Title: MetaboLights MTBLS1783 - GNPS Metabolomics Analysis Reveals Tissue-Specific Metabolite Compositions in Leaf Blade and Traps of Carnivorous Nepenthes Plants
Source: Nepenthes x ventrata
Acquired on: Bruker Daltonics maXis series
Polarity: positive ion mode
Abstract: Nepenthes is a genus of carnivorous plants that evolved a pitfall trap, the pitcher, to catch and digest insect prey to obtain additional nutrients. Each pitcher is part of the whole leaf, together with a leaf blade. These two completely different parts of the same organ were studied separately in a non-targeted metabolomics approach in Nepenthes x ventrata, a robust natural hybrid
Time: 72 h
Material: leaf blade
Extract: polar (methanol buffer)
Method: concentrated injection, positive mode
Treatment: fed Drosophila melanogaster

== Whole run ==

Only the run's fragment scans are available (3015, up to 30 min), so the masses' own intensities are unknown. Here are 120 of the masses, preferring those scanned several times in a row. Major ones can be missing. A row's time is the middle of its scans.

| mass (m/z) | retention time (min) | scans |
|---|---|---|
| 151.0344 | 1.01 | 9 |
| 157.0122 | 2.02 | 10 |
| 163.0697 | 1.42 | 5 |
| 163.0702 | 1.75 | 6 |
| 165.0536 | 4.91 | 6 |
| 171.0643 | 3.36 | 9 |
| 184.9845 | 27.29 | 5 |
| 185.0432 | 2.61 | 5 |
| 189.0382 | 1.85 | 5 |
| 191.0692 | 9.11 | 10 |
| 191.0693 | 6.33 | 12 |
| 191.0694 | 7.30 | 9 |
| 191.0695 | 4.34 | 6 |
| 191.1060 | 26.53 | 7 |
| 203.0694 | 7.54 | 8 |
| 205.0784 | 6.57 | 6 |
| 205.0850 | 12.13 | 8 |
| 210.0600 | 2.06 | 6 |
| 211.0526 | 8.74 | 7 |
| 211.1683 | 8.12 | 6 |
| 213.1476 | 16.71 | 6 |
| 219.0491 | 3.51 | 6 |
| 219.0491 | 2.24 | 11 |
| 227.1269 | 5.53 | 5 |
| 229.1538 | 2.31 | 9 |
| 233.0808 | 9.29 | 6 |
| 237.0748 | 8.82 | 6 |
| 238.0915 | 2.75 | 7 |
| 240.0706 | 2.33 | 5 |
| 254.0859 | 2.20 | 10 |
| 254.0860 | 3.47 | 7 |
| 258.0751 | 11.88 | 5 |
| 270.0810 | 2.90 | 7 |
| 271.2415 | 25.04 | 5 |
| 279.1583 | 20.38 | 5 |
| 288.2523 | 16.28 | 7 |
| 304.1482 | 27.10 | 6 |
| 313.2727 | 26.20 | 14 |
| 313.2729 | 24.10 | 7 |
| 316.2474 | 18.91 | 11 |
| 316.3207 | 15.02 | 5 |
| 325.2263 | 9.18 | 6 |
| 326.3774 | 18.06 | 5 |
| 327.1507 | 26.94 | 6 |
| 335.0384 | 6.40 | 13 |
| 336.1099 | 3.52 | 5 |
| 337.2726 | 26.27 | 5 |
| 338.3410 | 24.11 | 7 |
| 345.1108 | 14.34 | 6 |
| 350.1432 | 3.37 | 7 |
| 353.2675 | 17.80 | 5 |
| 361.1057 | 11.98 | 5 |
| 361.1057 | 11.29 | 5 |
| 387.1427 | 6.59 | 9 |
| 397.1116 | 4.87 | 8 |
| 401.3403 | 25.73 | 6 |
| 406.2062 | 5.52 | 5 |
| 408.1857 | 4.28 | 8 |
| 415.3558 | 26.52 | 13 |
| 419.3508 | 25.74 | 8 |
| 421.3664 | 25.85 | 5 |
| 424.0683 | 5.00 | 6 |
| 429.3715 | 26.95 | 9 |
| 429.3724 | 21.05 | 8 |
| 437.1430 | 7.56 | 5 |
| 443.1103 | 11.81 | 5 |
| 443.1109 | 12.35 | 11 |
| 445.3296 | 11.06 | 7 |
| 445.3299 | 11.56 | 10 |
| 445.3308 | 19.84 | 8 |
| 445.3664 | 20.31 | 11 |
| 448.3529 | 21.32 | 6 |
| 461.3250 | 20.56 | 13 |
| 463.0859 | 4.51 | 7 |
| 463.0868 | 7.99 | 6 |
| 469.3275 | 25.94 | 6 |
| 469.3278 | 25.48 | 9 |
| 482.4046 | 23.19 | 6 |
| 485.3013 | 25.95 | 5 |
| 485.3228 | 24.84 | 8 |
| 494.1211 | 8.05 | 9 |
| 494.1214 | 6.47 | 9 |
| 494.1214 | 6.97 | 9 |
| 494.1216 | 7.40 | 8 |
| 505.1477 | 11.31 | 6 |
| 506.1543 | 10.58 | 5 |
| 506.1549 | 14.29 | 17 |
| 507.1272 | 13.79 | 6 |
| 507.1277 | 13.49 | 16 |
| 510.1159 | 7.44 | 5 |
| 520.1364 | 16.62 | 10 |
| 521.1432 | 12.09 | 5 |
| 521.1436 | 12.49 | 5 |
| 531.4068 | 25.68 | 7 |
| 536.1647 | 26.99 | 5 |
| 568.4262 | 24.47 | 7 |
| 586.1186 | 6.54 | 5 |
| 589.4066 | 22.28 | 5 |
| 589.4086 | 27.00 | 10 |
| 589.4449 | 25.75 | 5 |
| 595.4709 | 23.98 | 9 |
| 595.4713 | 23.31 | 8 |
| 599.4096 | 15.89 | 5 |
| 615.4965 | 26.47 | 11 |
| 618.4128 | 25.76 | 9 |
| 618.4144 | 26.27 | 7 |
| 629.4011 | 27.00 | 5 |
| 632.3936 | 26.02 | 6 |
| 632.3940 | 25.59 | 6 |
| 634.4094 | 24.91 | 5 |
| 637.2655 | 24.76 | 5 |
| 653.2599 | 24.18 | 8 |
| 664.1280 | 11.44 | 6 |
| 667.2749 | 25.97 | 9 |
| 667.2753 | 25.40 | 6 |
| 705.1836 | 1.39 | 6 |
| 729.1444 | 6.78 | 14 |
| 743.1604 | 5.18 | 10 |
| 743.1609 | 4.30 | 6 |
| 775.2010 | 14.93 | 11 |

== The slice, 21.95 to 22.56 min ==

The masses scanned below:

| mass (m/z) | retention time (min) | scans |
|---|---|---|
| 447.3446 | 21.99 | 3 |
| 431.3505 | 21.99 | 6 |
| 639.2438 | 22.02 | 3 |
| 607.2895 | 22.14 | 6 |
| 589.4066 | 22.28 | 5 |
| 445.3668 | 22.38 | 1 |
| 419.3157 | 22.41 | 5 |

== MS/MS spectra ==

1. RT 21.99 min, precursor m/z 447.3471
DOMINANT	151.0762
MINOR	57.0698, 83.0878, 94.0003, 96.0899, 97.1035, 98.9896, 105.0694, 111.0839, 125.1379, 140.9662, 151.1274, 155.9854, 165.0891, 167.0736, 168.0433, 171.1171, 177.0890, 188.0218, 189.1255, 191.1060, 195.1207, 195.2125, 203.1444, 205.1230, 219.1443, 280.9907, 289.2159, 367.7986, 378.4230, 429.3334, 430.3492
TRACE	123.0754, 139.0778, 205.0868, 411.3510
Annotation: Composition C28H47O4+; not identified further. This scan alone may not settle the call.

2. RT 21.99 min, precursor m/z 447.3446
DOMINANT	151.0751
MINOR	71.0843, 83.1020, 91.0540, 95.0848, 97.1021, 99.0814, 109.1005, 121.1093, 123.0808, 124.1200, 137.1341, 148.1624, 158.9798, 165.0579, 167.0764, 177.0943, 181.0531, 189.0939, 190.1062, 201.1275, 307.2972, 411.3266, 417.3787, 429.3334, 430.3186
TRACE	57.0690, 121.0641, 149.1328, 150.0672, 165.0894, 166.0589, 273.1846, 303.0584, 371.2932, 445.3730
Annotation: C28H47O4+; most likely C28H46O4 as [M+H]+. No structure assigned. (p = 0.74). Class: Prenol lipids.
Peaks: 57.0690 = C4H9+; 91.0540 = C7H7+; 95.0848 = C7H11+; 109.1005 = C8H13+; 121.0641 = C8H9O+; 123.0808 = C8H11O+; 149.1328 = C11H17+; 151.0751 = C9H11O2+; 201.1275 = C14H17O+; 273.1846 = C18H25O2+; 371.2932 = C25H39O2+
Structure candidates for C28H46O4 [M+H]+, most likely first: 13'-Carboxy-gamma-tocopherol, Cc1c(O)cc2c(c1C)OC(C)(CCCC(C)CCCC(C)CCCC(C)C(=O)O)CC2: 0.19; COc1cc(C)c2c(c1)CCC(C)(CCCC(C)CCCC(C)CCCC(C)C(=O)O)O2: 0.04; something else: 0.77

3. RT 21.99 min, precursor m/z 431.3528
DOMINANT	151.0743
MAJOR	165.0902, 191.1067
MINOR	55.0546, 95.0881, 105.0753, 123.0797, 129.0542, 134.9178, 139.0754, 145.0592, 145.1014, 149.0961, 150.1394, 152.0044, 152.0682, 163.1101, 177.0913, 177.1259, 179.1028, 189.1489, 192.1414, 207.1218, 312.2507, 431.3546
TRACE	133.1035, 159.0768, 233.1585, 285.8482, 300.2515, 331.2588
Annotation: Fragments with one fitting formula: 149.0961 C10H13O+, 145.1014 C11H13+, 139.0754 C8H11O2+, 129.0542 C6H9O3+, 55.0546 C4H7+.

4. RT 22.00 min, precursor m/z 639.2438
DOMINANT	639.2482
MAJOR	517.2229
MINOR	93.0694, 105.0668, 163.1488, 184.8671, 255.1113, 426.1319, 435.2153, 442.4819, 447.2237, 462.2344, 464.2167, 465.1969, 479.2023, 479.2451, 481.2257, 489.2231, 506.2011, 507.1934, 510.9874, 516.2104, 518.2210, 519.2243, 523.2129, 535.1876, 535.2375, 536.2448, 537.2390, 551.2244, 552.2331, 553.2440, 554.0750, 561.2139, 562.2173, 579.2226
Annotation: Neutral losses: C2H4O2 to 579.2226, C3H2O3 to 553.2440. Fragments with one fitting formula: 93.0694 C7H9+.

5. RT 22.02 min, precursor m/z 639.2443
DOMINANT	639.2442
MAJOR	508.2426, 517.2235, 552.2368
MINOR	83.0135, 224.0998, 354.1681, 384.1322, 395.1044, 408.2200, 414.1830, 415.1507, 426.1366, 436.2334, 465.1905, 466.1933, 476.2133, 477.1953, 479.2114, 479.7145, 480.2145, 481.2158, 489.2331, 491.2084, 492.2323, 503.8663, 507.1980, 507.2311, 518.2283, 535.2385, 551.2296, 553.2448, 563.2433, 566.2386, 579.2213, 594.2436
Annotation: Best ion formula, uncertain: C35H35N4O8+. This scan alone may not settle the call. (p = 0.76).
Peaks: 83.0135 = C4H3O2+; 384.1322 = C23H18N3O3+; 415.1507 = C21H23N2O7+; 426.1366 = C29H18N2O2+•; 481.2158 = C33H27N3O+•; 507.1980 = C27H29N3O7+•; 552.2368 = C34H34NO6+; 566.2386 = C34H34N2O6+•; 579.2213 = C33H31N4O6+; 594.2436 = C34H34N4O6+•; 639.2442 = C35H35N4O8+ precursor

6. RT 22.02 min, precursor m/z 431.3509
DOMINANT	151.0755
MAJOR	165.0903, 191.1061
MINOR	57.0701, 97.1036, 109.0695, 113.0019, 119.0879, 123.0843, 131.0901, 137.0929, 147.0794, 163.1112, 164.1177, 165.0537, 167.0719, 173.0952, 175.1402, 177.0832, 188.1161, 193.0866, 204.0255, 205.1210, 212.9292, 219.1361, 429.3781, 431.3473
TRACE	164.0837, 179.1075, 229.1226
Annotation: Best ion formula, uncertain: C28H47O3+. (p = 0.89).
Peaks: 57.0701 = C4H9+; 147.0794 = C10H11O+; 151.0755 = C9H11O2+; 163.1112 = C11H15O+; 165.0537 = C9H9O3+; 165.0903 = C10H13O2+; 173.0952 = C12H13O+; 191.1061 = C12H15O2+; 205.1210 = C13H17O2+; 229.1226 = C15H17O2+; 431.3473 = C28H47O3+ precursor

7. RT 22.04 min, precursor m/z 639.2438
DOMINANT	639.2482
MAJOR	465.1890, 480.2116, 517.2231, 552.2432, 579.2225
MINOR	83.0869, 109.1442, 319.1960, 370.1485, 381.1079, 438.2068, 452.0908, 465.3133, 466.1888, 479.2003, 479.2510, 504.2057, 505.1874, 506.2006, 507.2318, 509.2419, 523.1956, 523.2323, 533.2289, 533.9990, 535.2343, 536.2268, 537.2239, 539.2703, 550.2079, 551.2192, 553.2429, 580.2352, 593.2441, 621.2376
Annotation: Neutral losses: C2H4O2 to 579.2225, C3H2O3 to 553.2429.

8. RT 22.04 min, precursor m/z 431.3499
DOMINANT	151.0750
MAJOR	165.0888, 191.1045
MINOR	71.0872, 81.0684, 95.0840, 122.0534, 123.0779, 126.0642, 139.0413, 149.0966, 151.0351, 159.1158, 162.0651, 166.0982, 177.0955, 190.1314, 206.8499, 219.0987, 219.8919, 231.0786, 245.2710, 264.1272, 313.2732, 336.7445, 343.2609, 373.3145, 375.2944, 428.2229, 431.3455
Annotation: Best ion formula, uncertain: C28H47O3+. Some main peaks are unassigned, so the spectrum may be mixed.

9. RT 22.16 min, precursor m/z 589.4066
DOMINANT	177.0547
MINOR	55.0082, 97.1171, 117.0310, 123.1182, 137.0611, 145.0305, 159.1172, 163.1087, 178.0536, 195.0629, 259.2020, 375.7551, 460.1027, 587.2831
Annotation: Best ion formula, uncertain: C35H57O7+. This scan alone may not settle the call.

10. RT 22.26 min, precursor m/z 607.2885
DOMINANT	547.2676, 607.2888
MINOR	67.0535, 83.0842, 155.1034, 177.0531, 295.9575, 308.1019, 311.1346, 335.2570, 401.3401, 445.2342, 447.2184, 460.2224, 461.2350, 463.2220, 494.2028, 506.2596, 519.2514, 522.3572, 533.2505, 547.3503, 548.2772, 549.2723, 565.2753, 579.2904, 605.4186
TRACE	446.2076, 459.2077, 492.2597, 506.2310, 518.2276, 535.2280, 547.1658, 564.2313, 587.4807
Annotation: Best ion formula, uncertain: C36H39N4O5+. (p = 0.63). Class: Tetrapyrroles and derivatives.
Peaks: 67.0535 = C5H7+; 308.1019 = C17H14N3O3+; 311.1346 = C13H19N4O5+; 446.2076 = C26H28N3O4+; 460.2224 = C27H30N3O4+; 461.2350 = C32H31NO2+•; 463.2220 = C27H31N2O5+; 506.2310 = C33H32NO4+; 547.2676 = C34H35N4O3+; 607.2888 = C36H39N4O5+ precursor

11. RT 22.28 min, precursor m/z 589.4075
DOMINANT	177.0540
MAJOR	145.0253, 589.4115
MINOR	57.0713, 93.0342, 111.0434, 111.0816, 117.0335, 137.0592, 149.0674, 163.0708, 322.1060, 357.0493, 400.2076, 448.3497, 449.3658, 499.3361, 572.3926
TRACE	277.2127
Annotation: Best ion formula, uncertain: C35H57O7+. (p = 0.73).
Peaks: 93.0342 = C6H5O+; 111.0434 = C6H7O2+; 117.0335 = C8H5O+; 137.0592 = C8H9O2+; 177.0540 = C10H9O3+; 589.4115 = C35H57O7+ precursor

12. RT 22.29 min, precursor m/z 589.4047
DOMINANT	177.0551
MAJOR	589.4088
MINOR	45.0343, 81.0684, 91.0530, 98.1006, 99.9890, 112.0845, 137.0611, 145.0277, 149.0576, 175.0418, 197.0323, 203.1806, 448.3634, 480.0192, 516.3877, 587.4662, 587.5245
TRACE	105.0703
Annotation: Best ion formula, uncertain: C35H57O7+. This scan alone may not settle the call. (p = 0.73).
Peaks: 45.0343 = C2H5O+; 105.0703 = C8H9+; 145.0277 = C9H5O2+; 177.0551 = C10H9O3+; 589.4088 = C35H57O7+ precursor
Structure candidates for C35H56O7 [M+H]+, most likely first: COc1cc(C=CC(=O)OCC2COC(=O)CCCCCCCCCCCCCCCCCCCCCO2)ccc1O: 0.25; something else: 0.75

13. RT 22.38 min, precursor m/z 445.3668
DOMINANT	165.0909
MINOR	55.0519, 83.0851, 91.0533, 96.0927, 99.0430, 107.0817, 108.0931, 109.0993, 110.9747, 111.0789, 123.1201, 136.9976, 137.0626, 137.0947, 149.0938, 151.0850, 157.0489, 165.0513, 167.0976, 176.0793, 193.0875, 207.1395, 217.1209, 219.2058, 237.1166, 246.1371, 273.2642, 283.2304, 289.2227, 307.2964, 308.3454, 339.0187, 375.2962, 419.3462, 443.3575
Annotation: Best ion formula, uncertain: C29H49O3+.

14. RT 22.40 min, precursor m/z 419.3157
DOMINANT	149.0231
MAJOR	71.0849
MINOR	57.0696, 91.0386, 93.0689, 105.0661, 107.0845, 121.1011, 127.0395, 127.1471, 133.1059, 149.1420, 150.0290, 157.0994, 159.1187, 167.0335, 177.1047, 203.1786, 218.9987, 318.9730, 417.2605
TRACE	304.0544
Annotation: Composition C26H43O4+; not identified further. (p = 0.93). Class: Benzene and substituted derivatives. This scan alone may not settle the call.
Peaks: 57.0696 = C4H9+; 71.0849 = C5H11+; 91.0386 = C3H7O3+; 93.0689 = C7H9+; 107.0845 = C8H11+; 121.1011 = C9H13+; 127.0395 = C6H7O3+; 127.1471 = C9H19+; 149.0231 = C8H5O3+; 167.0335 = C8H7O4+; 203.1786 = C15H23+
Structure candidates for C26H42O4 [M+H]+, most likely first: Maxacalcitol, C=C1C(=CC=C2CCCC3(C)C2CCC3C(C)OCCC(C)(C)O)CC(O)CC1O: 0.17; Diisononyl phthalate, CC(C)CCCCCCOC(=O)c1ccccc1C(=O)OCCCCCCC(C)C: 0.04; CCCC(C)(C)CCCOC(=O)c1ccccc1C(=O)OCCCC(C)CC(C)C: 0.03; something else: 0.76

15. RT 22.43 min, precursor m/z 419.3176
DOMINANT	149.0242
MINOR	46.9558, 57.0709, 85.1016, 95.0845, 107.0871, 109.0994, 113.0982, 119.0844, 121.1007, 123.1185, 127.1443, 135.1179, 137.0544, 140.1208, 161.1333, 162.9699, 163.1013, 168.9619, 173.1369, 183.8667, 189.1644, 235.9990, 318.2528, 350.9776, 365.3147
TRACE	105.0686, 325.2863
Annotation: Fragments with one fitting formula: 121.1007 C9H13+, 85.1016 C6H13+.

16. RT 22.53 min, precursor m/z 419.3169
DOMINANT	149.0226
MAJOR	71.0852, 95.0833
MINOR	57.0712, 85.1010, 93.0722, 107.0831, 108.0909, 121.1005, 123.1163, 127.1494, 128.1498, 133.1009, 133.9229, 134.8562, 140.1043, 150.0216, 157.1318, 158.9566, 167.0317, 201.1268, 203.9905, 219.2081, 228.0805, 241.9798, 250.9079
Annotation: Fragments with one fitting formula: 133.1009 C10H13+, 123.1163 C9H15+, 121.1005 C9H13+, 85.1010 C6H13+, 71.0852 C5H11+.

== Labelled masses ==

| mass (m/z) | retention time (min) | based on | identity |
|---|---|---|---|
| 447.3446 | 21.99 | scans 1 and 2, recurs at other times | probably C28H46O4 [M+H]+ (perhaps background, or a peak's tail) |
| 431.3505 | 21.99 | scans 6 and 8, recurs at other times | tentatively C28H47O3+ (perhaps background, or a peak's tail) |
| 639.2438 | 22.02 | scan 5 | tentatively C35H35N4O8+ |
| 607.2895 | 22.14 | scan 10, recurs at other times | tentatively C36H39N4O5+ (perhaps background, or a peak's tail) |
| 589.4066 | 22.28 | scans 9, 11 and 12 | tentatively C35H57O7+ |
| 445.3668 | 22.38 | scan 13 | tentatively C29H49O3+ |
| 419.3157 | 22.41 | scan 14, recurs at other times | probably C26H43O4+ (perhaps background, or a peak's tail) |